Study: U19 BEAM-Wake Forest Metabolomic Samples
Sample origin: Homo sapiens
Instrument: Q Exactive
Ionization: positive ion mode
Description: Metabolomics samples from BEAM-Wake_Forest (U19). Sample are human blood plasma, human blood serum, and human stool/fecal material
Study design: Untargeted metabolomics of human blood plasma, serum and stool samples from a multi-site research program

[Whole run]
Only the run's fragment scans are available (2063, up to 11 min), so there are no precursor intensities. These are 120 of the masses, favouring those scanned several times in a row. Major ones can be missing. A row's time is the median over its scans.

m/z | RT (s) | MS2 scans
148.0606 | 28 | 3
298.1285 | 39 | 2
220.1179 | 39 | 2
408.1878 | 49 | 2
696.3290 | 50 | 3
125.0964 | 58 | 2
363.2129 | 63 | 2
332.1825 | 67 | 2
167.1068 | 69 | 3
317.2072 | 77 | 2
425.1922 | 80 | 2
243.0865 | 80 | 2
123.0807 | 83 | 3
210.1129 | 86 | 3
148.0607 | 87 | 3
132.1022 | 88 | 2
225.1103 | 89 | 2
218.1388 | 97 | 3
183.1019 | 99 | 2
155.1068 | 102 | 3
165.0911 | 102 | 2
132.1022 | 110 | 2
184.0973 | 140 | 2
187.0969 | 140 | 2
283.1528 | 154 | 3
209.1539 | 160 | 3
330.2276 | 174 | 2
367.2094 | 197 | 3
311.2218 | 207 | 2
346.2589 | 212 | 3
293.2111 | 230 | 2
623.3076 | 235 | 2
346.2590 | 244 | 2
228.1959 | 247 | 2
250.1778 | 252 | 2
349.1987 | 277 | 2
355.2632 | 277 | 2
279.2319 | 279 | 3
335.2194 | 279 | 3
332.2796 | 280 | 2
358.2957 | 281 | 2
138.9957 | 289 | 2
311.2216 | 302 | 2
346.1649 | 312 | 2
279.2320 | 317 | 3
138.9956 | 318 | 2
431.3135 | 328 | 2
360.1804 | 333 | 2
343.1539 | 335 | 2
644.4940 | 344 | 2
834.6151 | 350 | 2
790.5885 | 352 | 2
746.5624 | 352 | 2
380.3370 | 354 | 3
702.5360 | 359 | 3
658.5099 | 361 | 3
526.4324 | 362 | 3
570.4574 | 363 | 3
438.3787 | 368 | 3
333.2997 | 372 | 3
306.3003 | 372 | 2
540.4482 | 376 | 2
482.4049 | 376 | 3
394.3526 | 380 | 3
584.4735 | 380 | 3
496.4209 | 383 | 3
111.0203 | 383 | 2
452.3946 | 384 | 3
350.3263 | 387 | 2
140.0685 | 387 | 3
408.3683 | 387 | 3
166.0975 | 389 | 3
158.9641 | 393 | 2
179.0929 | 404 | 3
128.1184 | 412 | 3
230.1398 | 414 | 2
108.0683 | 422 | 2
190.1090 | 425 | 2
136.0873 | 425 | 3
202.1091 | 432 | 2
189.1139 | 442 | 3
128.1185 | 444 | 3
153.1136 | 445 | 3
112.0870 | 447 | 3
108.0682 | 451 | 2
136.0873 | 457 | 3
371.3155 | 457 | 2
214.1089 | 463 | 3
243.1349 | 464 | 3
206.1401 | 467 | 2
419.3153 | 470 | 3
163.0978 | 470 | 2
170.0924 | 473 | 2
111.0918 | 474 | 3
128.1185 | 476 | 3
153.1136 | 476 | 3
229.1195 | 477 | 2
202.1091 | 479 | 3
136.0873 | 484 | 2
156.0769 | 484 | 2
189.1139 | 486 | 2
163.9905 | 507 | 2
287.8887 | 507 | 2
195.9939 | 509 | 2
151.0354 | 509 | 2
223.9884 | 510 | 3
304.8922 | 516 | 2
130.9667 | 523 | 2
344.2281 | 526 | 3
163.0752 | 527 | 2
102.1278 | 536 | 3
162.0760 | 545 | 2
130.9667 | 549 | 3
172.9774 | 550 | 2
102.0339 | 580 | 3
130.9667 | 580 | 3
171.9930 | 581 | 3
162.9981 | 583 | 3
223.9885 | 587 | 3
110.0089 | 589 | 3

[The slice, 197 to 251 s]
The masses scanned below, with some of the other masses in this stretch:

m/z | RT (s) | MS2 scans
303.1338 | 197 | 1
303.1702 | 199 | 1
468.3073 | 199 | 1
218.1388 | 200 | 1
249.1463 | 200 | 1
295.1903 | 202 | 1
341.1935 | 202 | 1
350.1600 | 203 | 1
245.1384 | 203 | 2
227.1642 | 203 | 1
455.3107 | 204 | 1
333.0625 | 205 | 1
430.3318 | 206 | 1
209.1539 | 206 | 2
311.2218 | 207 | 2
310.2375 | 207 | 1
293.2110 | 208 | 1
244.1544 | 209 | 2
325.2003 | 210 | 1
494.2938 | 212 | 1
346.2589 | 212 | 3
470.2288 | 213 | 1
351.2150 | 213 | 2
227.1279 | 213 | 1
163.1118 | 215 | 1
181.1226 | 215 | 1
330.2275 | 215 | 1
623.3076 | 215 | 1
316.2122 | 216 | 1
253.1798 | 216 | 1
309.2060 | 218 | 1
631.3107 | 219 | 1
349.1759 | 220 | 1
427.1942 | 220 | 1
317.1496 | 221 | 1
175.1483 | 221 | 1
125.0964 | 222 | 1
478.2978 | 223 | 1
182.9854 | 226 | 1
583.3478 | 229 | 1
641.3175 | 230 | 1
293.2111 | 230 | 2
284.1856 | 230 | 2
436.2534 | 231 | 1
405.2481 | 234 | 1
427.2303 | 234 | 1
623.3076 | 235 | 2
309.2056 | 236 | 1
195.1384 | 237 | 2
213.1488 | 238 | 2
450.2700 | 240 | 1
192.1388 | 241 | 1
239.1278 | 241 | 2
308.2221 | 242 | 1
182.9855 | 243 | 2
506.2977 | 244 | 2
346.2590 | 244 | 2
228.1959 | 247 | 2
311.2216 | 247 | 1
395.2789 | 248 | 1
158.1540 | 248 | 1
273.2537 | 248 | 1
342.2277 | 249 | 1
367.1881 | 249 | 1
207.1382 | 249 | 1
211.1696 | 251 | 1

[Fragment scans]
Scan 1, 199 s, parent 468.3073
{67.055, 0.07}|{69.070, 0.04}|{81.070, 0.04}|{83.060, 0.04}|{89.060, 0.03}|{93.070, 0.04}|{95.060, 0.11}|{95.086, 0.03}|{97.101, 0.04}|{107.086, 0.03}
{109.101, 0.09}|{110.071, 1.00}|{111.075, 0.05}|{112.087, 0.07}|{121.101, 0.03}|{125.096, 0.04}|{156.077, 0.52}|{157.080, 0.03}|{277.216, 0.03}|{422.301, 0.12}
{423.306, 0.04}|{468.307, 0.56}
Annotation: C24H42N3O6+; most likely C24H41N3O6 as [M+H]+. No structure assigned.
Fragment ions: m/z 468.307 C24H42N3O6+ (precursor); m/z 422.301 C23H40N3O4+ (loss of CH2O2); m/z 156.077 C6H10N3O2+; m/z 125.096 C8H13O+; m/z 112.087 C5H10N3+; m/z 110.071 C5H8N3+; m/z 109.101 C8H13+; m/z 95.060 C5H7N2+; m/z 83.060 C4H7N2+; m/z 81.070 C6H9+; m/z 67.055 C5H7+

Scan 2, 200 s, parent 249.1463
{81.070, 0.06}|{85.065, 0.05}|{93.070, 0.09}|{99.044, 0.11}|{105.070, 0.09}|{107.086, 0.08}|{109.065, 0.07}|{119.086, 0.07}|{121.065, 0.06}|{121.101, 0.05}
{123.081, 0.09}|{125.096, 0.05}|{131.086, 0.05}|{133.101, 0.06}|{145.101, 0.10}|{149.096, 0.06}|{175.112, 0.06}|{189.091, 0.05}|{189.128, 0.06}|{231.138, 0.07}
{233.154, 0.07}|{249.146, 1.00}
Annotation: C13H22NaO3+; most likely C13H22O3 as [M+Na]+. No structure assigned. Another ion of the same compound would help confirm this.
Fragment ions: m/z 249.146 C13H22NaO3+ (precursor); m/z 189.128 C13H17O+; m/z 175.112 C12H15O+; m/z 149.096 C10H13O+; m/z 145.101 C11H13+; m/z 133.101 C10H13+; m/z 131.086 C10H11+; m/z 125.096 C8H13O+; m/z 123.081 C8H11O+; m/z 121.101 C9H13+; m/z 121.065 C8H9O+; m/z 119.086 C9H11+; m/z 109.065 C7H9O+; m/z 107.086 C8H11+; m/z 105.070 C8H9+; m/z 99.044 C5H7O2+; m/z 93.070 C7H9+; m/z 85.065 C5H9O+; m/z 81.070 C6H9+

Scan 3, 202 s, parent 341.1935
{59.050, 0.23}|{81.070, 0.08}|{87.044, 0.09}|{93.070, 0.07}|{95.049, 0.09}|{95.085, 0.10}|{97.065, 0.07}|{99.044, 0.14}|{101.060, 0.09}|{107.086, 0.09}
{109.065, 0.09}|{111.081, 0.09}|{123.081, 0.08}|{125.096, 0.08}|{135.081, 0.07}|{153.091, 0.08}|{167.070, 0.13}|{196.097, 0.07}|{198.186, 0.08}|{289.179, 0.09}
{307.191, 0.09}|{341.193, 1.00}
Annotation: Low-mass fragments fit 135.081 C9H11O+, 125.096 C8H13O+, 123.081 C8H11O+, 111.081 C7H11O+, 109.065 C7H9O+, 107.086 C8H11+, 101.060 C5H9O2+, 99.044 C5H7O2+, 97.065 C6H9O+, 95.085 C7H11+, 95.049 C6H7O+, 93.070 C7H9+, 87.044 C4H7O2+, 81.070 C6H9+, 59.050 C3H7O+.

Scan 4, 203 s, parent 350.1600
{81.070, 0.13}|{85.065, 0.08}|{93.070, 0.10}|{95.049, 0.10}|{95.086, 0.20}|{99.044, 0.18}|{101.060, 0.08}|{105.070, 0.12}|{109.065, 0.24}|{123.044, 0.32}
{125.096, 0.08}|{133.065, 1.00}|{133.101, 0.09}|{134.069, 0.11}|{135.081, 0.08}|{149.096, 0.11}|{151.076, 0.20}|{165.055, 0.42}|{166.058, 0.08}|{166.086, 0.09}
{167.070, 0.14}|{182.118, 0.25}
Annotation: The ion is C18H24NO6+.
Fragment ions: m/z 182.118 C10H16NO2+; m/z 167.070 C9H11O3+; m/z 166.086 C9H12NO2+; m/z 165.055 C9H9O3+; m/z 151.076 C9H11O2+; m/z 149.096 C10H13O+; m/z 135.081 C9H11O+; m/z 133.101 C10H13+; m/z 133.065 C9H9O+; m/z 125.096 C8H13O+; m/z 123.044 C7H7O2+; m/z 109.065 C7H9O+; m/z 105.070 C8H9+; m/z 101.060 C5H9O2+; m/z 99.044 C5H7O2+; m/z 95.086 C7H11+; m/z 95.049 C6H7O+; m/z 93.070 C7H9+; m/z 85.065 C5H9O+; m/z 81.070 C6H9+

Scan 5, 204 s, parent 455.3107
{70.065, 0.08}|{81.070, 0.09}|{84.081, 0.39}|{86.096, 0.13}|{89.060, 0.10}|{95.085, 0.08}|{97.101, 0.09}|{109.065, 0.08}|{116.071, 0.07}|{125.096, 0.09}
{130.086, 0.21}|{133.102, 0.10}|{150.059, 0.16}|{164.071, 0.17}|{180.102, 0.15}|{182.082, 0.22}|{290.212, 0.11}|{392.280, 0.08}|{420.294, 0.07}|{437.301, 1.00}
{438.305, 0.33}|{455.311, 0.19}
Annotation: The ion is C24H43N2O6+.
Fragment ions: m/z 455.311 C24H43N2O6+ (precursor); m/z 437.301 C24H41N2O5+ (loss of H2O); m/z 392.280 C23H38NO4+ (loss of CH5NO2); m/z 290.212 C18H28NO2+; m/z 182.082 C9H12NO3+; m/z 180.102 C10H14NO2+; m/z 164.071 C9H10NO2+; m/z 133.102 C10H13+; m/z 130.086 C6H12NO2+; m/z 125.096 C8H13O+; m/z 116.071 C5H10NO2+; m/z 109.065 C7H9O+; m/z 97.101 C7H13+; m/z 95.085 C7H11+; m/z 86.096 C5H12N+; m/z 84.081 C5H10N+; m/z 81.070 C6H9+; m/z 70.065 C4H8N+

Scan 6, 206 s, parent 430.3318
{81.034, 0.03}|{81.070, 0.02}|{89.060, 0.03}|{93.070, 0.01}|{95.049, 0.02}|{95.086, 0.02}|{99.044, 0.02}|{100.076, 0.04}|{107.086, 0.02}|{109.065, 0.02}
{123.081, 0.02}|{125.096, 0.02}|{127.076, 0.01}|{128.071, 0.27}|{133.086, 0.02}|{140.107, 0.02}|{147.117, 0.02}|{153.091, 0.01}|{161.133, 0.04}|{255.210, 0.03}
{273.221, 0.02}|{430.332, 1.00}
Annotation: The ion is C27H44NO3+.
Fragment ions: m/z 430.332 C27H44NO3+ (precursor); m/z 273.221 C19H29O+; m/z 255.210 C19H27+; m/z 161.133 C12H17+; m/z 153.091 C9H13O2+; m/z 147.117 C11H15+; m/z 140.107 C8H14NO+; m/z 128.071 C6H10NO2+; m/z 127.076 C7H11O2+; m/z 125.096 C8H13O+; m/z 123.081 C8H11O+; m/z 109.065 C7H9O+; m/z 107.086 C8H11+; m/z 100.076 C5H10NO+; m/z 99.044 C5H7O2+; m/z 95.086 C7H11+; m/z 95.049 C6H7O+; m/z 93.070 C7H9+; m/z 81.070 C6H9+; m/z 81.034 C5H5O+

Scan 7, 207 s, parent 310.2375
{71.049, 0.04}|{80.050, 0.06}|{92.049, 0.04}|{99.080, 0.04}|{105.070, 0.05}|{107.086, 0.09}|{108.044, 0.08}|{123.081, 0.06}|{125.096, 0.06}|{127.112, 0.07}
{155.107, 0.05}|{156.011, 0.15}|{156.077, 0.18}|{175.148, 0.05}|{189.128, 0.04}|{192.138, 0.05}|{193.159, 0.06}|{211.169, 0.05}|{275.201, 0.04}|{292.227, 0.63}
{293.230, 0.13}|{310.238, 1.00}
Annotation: The ion is C18H32NO3+.
Fragment ions: m/z 310.238 C18H32NO3+ (precursor); m/z 292.227 C18H30NO2+ (loss of H2O); m/z 275.201 C18H27O2+ (loss of H2O + NH3); m/z 211.169 C13H23O2+ (loss of C5H9NO); m/z 193.159 C13H21O+; m/z 192.138 C12H18NO+; m/z 175.148 C13H19+; m/z 155.107 C9H15O2+; m/z 127.112 C8H15O+; m/z 125.096 C8H13O+; m/z 123.081 C8H11O+; m/z 108.044 C6H6NO+; m/z 107.086 C8H11+; m/z 105.070 C8H9+; m/z 99.080 C6H11O+; m/z 92.049 C6H6N+; m/z 80.050 C5H6N+; m/z 71.049 C4H7O+

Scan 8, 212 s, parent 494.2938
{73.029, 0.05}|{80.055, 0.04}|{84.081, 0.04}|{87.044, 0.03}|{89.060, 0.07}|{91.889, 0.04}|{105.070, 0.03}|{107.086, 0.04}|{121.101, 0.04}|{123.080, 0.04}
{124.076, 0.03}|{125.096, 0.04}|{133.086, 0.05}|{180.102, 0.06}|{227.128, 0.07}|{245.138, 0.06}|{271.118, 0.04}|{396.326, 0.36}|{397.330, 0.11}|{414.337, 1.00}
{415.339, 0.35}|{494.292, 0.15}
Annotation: Ion formula probably C27H44NO5S+.
Fragment ions: m/z 494.292 C27H44NO5S+ (precursor); m/z 414.337 C27H44NO2+ (loss of SO3); m/z 396.326 C27H42NO+ (loss of H2O4S); m/z 245.138 C12H21O5+; m/z 227.128 C12H19O4+; m/z 180.102 C10H14NO2+; m/z 125.096 C8H13O+; m/z 107.086 C8H11+; m/z 84.081 C5H10N+; m/z 73.029 C3H5O2+

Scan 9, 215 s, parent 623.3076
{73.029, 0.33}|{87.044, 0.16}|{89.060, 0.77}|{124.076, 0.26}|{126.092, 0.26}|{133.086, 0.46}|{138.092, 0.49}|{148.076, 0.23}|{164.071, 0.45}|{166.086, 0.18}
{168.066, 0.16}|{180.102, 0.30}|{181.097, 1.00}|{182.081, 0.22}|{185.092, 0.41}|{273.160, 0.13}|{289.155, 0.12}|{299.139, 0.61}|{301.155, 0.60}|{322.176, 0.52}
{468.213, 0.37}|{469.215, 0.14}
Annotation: Ion formula probably C33H43N4O8+. Another ion of the same compound would help confirm this.
Fragment ions: m/z 468.213 C25H30N3O6+; m/z 322.176 C16H24N3O4+; m/z 301.155 C17H21N2O3+; m/z 299.139 C17H19N2O3+; m/z 289.155 C16H21N2O3+; m/z 273.160 C16H21N2O2+; m/z 185.092 C8H13N2O3+; m/z 182.081 C9H12NO3+; m/z 181.097 C9H13N2O2+; m/z 180.102 C10H14NO2+; m/z 168.066 C8H10NO3+; m/z 166.086 C9H12NO2+; m/z 164.071 C9H10NO2+; m/z 148.076 C9H10NO+; m/z 138.092 C8H12NO+; m/z 126.092 C7H12NO+; m/z 124.076 C7H10NO+; m/z 87.044 C4H7O2+; m/z 73.029 C3H5O2+

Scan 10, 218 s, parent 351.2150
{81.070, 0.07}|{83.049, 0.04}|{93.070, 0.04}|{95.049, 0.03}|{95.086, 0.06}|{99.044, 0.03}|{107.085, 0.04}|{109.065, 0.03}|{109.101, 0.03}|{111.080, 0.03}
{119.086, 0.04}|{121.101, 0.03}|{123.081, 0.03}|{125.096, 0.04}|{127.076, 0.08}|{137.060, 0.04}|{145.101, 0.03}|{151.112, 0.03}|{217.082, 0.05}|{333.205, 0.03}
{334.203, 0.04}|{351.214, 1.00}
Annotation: Losses from the precursor: H2O to 333.205. Low-mass fragments fit 151.112 C10H15O+, 145.101 C11H13+, 137.060 C8H9O2+, 127.076 C7H11O2+, 125.096 C8H13O+, 123.081 C8H11O+, 121.101 C9H13+, 119.086 C9H11+, 111.080 C7H11O+, 109.101 C8H13+, 109.065 C7H9O+, 107.085 C8H11+, 99.044 C5H7O2+, 95.086 C7H11+, 95.049 C6H7O+, 93.070 C7H9+, 83.049 C5H7O+, 81.070 C6H9+.

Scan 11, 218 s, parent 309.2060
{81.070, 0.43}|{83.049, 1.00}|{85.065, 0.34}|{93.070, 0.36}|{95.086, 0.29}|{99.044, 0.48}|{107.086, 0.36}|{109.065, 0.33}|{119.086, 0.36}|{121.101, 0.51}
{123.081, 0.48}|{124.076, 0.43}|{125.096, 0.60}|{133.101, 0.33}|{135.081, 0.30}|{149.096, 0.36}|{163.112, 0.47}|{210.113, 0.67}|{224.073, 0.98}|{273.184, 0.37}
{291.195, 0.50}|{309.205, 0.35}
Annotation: The ion is C18H29O4+. A better scan would help confirm this.
Fragment ions: m/z 309.205 C18H29O4+ (precursor); m/z 291.195 C18H27O3+ (loss of H2O); m/z 273.184 C18H25O2+ (loss of 2 H2O); m/z 163.112 C11H15O+; m/z 149.096 C10H13O+; m/z 135.081 C9H11O+; m/z 133.101 C10H13+; m/z 125.096 C8H13O+; m/z 123.081 C8H11O+; m/z 121.101 C9H13+; m/z 119.086 C9H11+; m/z 109.065 C7H9O+; m/z 107.086 C8H11+; m/z 99.044 C5H7O2+; m/z 95.086 C7H11+; m/z 93.070 C7H9+; m/z 85.065 C5H9O+; m/z 83.049 C5H7O+; m/z 81.070 C6H9+

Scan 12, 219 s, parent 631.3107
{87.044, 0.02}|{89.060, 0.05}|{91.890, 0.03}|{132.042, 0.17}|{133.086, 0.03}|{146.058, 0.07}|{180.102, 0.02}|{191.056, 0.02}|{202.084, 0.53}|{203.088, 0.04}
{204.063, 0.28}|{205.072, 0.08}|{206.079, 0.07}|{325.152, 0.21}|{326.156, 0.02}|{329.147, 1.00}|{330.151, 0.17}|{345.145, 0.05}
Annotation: Ion formula probably C33H44N4NaO7+.
Ranked candidates for C33H44N4O7 [M+Na]+: CCC1=C(C)C(Cc2[nH]c(Cc3[nH]c(CC4NC(=O)C(C)=C4CCO)c(C)c3CCC(=O)O)c(CCC(=O)O)c2C)NC1=O, p=25%; other, p=75%
Fragment ions: m/z 345.145 C18H21N2O5+; m/z 329.147 C16H22N2NaO4+; m/z 325.152 C17H22N2NaO3+; m/z 206.079 C9H13NNaO3+; m/z 204.063 C9H11NNaO3+; m/z 202.084 C10H13NNaO2+; m/z 146.058 C7H9NNaO+; m/z 132.042 C6H7NNaO+

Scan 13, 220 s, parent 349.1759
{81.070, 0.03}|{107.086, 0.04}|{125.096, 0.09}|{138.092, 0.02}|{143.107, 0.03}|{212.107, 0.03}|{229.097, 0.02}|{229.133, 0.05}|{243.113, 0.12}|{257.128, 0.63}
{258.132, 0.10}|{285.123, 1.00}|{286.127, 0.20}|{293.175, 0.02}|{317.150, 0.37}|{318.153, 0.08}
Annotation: C18H25N2O5+; most likely C18H24N2O5 as [M+H]+. No structure assigned.
Fragment ions: m/z 317.150 C17H21N2O4+ (loss of CH4O); m/z 285.123 C16H17N2O3+; m/z 257.128 C15H17N2O2+ (loss of C3H8O3); m/z 243.113 C14H15N2O2+; m/z 229.133 C14H17N2O+; m/z 125.096 C8H13O+; m/z 107.086 C8H11+

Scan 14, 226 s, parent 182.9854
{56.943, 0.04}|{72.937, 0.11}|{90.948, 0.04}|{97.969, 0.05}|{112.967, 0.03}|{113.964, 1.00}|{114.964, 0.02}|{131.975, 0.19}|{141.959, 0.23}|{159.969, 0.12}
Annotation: Reads as inorganic or metal-containing ion.

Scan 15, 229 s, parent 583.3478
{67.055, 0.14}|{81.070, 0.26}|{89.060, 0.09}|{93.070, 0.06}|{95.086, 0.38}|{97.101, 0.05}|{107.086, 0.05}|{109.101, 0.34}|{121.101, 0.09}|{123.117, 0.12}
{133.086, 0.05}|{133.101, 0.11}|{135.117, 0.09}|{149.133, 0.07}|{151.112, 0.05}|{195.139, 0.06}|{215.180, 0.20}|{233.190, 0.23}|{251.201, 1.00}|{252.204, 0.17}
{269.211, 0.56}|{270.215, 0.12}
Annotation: Ion formula probably C31H51O10+.
Fragment ions: m/z 269.211 C16H29O3+; m/z 251.201 C16H27O2+; m/z 233.190 C16H25O+; m/z 215.180 C16H23+; m/z 195.139 C12H19O2+; m/z 151.112 C10H15O+; m/z 149.133 C11H17+; m/z 135.117 C10H15+; m/z 133.101 C10H13+; m/z 133.086 C6H13O3+; m/z 123.117 C9H15+; m/z 121.101 C9H13+; m/z 109.101 C8H13+; m/z 107.086 C8H11+; m/z 97.101 C7H13+; m/z 95.086 C7H11+; m/z 93.070 C7H9+; m/z 89.060 C4H9O2+; m/z 81.070 C6H9+; m/z 67.055 C5H7+

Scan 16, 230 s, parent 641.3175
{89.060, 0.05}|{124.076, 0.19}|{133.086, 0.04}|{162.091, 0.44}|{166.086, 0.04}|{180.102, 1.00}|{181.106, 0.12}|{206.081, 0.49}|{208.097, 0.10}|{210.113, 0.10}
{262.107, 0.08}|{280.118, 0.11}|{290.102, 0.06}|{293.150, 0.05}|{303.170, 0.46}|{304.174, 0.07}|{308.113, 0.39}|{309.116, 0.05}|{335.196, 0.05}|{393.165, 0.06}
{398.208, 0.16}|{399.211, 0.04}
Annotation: The ion is C33H45N4O9+. Another ion of the same compound would help confirm this.
Fragment ions: m/z 398.208 C22H28N3O4+; m/z 393.165 C19H25N2O7+; m/z 335.196 C18H27N2O4+; m/z 308.113 C15H18NO6+; m/z 303.170 C17H23N2O3+; m/z 293.150 C15H21N2O4+; m/z 290.102 C15H16NO5+; m/z 280.118 C14H18NO5+; m/z 262.107 C14H16NO4+; m/z 210.113 C11H16NO3+; m/z 208.097 C11H14NO3+; m/z 206.081 C11H12NO3+; m/z 180.102 C10H14NO2+; m/z 166.086 C9H12NO2+; m/z 162.091 C10H12NO+; m/z 124.076 C7H10NO+

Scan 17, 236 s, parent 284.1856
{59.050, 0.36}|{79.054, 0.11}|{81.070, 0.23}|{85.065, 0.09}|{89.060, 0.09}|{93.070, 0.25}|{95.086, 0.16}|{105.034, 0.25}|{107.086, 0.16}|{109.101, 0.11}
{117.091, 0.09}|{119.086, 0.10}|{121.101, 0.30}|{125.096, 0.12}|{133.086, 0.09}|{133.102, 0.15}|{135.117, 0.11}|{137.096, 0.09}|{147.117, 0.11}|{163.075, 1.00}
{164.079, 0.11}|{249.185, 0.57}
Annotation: C15H26NO4+; most likely C15H22O4 as [M+NH4]+. No structure assigned.
Fragment ions: m/z 147.117 C11H15+; m/z 137.096 C9H13O+; m/z 135.117 C10H15+; m/z 133.102 C10H13+; m/z 125.096 C8H13O+; m/z 121.101 C9H13+; m/z 119.086 C9H11+; m/z 117.091 C6H13O2+; m/z 109.101 C8H13+; m/z 107.086 C8H11+; m/z 105.034 C7H5O+; m/z 95.086 C7H11+; m/z 93.070 C7H9+; m/z 85.065 C5H9O+; m/z 81.070 C6H9+; m/z 79.054 C6H7+; m/z 59.050 C3H7O+

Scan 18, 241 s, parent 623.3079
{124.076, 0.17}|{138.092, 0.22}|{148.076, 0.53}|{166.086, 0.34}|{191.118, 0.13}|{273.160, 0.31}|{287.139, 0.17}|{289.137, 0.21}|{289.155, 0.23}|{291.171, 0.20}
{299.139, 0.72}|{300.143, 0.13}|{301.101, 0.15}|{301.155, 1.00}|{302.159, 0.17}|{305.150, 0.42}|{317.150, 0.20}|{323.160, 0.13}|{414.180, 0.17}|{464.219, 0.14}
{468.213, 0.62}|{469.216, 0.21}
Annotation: C33H43N4O8+; most likely C33H42N4O8 as [M+H]+. No structure assigned. Class: Tetrapyrroles and derivatives.
Fragment ions: m/z 468.213 C25H30N3O6+; m/z 464.219 C26H30N3O5+; m/z 414.180 C22H26N2O6+•; m/z 323.160 C16H23N2O5+; m/z 317.150 C17H21N2O4+; m/z 305.150 C16H21N2O4+; m/z 301.155 C17H21N2O3+; m/z 301.101 C24H13+; m/z 299.139 C17H19N2O3+; m/z 291.171 C16H23N2O3+; m/z 289.155 C16H21N2O3+; m/z 287.139 C16H19N2O3+; m/z 273.160 C16H21N2O2+; m/z 191.118 C11H15N2O+; m/z 166.086 C9H12NO2+; m/z 148.076 C9H10NO+; m/z 138.092 C8H12NO+; m/z 124.076 C7H10NO+

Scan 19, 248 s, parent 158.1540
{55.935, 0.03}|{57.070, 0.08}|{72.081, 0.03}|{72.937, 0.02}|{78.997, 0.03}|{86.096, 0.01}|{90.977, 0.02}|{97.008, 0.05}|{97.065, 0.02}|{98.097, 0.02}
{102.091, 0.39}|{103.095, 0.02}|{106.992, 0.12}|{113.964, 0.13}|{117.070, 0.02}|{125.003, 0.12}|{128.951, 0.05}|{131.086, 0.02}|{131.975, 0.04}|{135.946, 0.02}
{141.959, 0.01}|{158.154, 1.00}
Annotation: The ion is C9H20NO+.

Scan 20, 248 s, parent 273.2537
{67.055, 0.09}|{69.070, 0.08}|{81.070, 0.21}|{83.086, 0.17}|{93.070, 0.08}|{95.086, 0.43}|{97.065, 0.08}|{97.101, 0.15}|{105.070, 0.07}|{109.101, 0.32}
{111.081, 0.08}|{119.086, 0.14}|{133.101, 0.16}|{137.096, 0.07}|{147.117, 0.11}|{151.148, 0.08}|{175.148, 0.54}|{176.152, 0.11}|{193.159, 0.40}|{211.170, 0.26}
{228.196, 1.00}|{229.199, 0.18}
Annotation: Ion formula probably C15H33N2O2+. This spectrum alone may not be enough to confirm it.
Fragment ions: m/z 228.196 C13H26NO2+ (loss of C2H7N); m/z 147.117 C11H15+; m/z 137.096 C9H13O+; m/z 133.101 C10H13+; m/z 119.086 C9H11+; m/z 111.081 C7H11O+; m/z 109.101 C8H13+; m/z 105.070 C8H9+; m/z 97.101 C7H13+; m/z 97.065 C6H9O+; m/z 95.086 C7H11+; m/z 93.070 C7H9+; m/z 83.086 C6H11+; m/z 81.070 C6H9+; m/z 69.070 C5H9+; m/z 67.055 C5H7+

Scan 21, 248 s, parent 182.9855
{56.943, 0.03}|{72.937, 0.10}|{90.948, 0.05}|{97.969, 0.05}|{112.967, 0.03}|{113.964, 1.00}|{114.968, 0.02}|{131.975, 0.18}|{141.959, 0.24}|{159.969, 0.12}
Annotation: Reads as inorganic or metal-containing ion.

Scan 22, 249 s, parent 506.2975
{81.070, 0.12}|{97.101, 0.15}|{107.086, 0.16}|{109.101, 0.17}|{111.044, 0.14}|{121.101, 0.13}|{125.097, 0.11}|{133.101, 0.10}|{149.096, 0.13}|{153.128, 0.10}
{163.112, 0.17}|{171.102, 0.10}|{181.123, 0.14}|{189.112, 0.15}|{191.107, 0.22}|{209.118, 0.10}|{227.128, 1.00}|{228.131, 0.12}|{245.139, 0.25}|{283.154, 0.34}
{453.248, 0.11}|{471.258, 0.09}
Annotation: C24H44NO10+; most likely C24H40O10 as [M+NH4]+. No structure assigned.
Fragment ions: m/z 453.248 C24H37O8+ (loss of 2 H2O + NH3); m/z 283.154 C15H23O5+; m/z 245.139 C12H21O5+; m/z 227.128 C12H19O4+; m/z 209.118 C12H17O3+; m/z 191.107 C12H15O2+; m/z 189.112 C9H17O4+; m/z 181.123 C11H17O2+; m/z 171.102 C9H15O3+; m/z 163.112 C11H15O+; m/z 153.128 C10H17O+; m/z 149.096 C10H13O+; m/z 133.101 C10H13+; m/z 125.097 C8H13O+; m/z 121.101 C9H13+; m/z 111.044 C6H7O2+; m/z 109.101 C8H13+; m/z 107.086 C8H11+; m/z 97.101 C7H13+; m/z 81.070 C6H9+

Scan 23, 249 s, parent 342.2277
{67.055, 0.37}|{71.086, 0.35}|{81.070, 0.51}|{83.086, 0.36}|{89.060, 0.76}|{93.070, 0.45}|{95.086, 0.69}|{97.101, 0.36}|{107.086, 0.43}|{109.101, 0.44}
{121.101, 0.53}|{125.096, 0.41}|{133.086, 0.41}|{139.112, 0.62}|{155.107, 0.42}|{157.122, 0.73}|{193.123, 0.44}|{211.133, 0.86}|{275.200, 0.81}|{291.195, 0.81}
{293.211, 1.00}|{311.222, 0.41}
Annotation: The ion is C18H32NO5+.
Fragment ions: m/z 211.133 C12H19O3+; m/z 193.123 C12H17O2+; m/z 157.122 C9H17O2+; m/z 155.107 C9H15O2+; m/z 139.112 C9H15O+; m/z 125.096 C8H13O+; m/z 121.101 C9H13+; m/z 109.101 C8H13+; m/z 107.086 C8H11+; m/z 97.101 C7H13+; m/z 95.086 C7H11+; m/z 93.070 C7H9+; m/z 83.086 C6H11+; m/z 81.070 C6H9+; m/z 71.086 C5H11+; m/z 67.055 C5H7+

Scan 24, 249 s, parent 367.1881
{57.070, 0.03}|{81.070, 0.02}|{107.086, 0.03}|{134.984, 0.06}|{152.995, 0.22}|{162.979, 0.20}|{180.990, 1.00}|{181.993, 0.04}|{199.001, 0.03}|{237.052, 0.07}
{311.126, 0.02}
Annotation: C18H32KO5+; most likely C18H32O5 as [M+K]+. No structure assigned. Another ion of the same compound would help confirm this.
Fragment ions: m/z 237.052 C10H14KO4+; m/z 180.990 C6H6KO4+; m/z 162.979 C6H4KO3+; m/z 152.995 C5H6KO3+; m/z 134.984 C5H4KO2+

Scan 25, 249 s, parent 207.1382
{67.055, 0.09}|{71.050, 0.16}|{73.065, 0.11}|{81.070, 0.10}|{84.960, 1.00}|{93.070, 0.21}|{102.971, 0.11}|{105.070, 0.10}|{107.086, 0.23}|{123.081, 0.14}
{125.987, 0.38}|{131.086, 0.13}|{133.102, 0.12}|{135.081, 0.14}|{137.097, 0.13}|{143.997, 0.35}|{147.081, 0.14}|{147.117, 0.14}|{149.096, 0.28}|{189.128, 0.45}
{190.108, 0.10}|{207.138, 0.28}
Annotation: C13H19O2+; most likely C13H18O2 as [M+H]+. No structure assigned.
Fragment ions: m/z 207.138 C13H19O2+ (precursor); m/z 189.128 C13H17O+ (loss of H2O); m/z 149.096 C10H13O+ (loss of C3H6O); m/z 147.117 C11H15+ (loss of C2H4O2); m/z 147.081 C10H11O+ (loss of C3H8O); m/z 137.097 C9H13O+ (loss of C4H6O); m/z 135.081 C9H11O+ (loss of C4H8O); m/z 133.102 C10H13+ (loss of C3H6O2); m/z 131.086 C10H11+ (loss of C3H8O2); m/z 123.081 C8H11O+ (loss of C5H8O); m/z 107.086 C8H11+; m/z 105.070 C8H9+; m/z 93.070 C7H9+; m/z 81.070 C6H9+; m/z 73.065 C4H9O+; m/z 71.050 C4H7O+; m/z 67.055 C5H7+

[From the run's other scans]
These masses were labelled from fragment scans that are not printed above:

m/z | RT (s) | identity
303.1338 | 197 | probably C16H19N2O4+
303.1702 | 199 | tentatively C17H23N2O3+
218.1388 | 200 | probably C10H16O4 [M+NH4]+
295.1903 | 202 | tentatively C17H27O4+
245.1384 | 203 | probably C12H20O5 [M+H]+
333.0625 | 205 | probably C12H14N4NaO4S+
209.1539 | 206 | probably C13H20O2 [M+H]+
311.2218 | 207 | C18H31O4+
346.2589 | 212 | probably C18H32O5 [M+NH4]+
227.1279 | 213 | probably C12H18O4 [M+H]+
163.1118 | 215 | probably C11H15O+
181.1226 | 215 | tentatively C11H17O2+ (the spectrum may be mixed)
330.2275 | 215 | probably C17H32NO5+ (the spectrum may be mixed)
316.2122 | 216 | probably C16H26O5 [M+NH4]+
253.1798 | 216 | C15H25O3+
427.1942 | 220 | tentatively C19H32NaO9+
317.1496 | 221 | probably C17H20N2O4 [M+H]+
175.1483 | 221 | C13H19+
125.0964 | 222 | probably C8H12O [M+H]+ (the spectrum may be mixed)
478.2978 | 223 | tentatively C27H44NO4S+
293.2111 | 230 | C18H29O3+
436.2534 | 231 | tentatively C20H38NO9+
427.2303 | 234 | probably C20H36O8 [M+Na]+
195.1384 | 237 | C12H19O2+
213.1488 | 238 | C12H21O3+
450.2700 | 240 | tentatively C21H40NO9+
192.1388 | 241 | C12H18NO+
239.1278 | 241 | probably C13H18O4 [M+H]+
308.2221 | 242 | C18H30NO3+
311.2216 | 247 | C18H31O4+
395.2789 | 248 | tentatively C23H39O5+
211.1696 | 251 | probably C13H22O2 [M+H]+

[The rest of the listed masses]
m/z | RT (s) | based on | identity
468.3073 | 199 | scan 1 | probably C24H41N3O6 [M+H]+
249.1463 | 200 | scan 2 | probably C13H22O3 [M+Na]+
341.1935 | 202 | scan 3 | unassigned
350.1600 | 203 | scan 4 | C18H24NO6+
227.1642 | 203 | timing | probably [M+H]+ of the molecule that gives 249.1463 (C13H22O3)
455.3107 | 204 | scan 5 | C24H43N2O6+
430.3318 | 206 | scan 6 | C27H44NO3+
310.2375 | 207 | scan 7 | C18H32NO3+
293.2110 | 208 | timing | probably [M+H-2H2O]+ of the molecule that gives 346.2589 (C18H32O5)
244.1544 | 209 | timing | probably [M+NH4]+ of the molecule that gives 227.1279 (C12H18O4)
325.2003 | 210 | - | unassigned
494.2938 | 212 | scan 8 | tentatively C27H44NO5S+
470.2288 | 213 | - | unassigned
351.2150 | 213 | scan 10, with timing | probably [M+Na]+ of the molecule that gives 346.2589 (C18H32O5)
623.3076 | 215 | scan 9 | tentatively C33H43N4O8+
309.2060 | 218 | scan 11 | probably C18H29O4+
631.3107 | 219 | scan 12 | tentatively C33H44N4NaO7+
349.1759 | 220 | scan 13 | probably C18H24N2O5 [M+H]+
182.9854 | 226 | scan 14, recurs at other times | probably an inorganic or metal-containing ion (perhaps background, or a peak's tail)
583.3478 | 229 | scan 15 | tentatively C31H51O10+
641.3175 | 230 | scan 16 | probably C33H45N4O9+
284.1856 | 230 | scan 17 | probably C15H22O4 [M+NH4]+
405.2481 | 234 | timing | probably [M+H]+ of the molecule that gives 427.2303 (C20H36O8)
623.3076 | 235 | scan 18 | probably C33H42N4O8 [M+H]+
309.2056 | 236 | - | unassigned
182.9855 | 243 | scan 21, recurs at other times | probably an inorganic or metal-containing ion (perhaps background, or a peak's tail)
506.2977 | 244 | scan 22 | probably C24H40O10 [M+NH4]+
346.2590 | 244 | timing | probably [M+NH4]+ of the molecule that gives 367.1881 (C18H32O5)
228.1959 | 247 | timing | probably [M+NH4]+ of the molecule that gives 211.1696 (C13H22O2)
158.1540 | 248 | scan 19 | probably C9H20NO+
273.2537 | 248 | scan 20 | tentatively C15H33N2O2+
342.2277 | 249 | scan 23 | C18H32NO5+
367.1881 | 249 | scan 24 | probably C18H32O5 [M+K]+
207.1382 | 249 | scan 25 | probably C13H18O2 [M+H]+

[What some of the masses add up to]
- At 200 s, 2 masses probably come from one molecule, C13H22O3: 249.1463 [M+Na]+ and 227.1642 [M+H]+.
- At 212 s, 3 masses probably come from one molecule, C18H32O5: 346.2589 [M+NH4]+, 351.2150 [M+Na]+ and 293.2110 [M+H-2H2O]+.
- At 213 s, 2 masses probably come from one molecule, C12H18O4: 227.1279 [M+H]+ and 244.1544 [M+NH4]+.
- At 234 s, 2 masses probably come from one molecule, C20H36O8: 427.2303 [M+Na]+ and 405.2481 [M+H]+.
- At 249 s, 2 masses probably come from one molecule, C18H32O5: 367.1881 [M+K]+ and 346.2590 [M+NH4]+.
- At 251 s, 2 masses probably come from one molecule, C13H22O2: 211.1696 [M+H]+ and 228.1959 [M+NH4]+.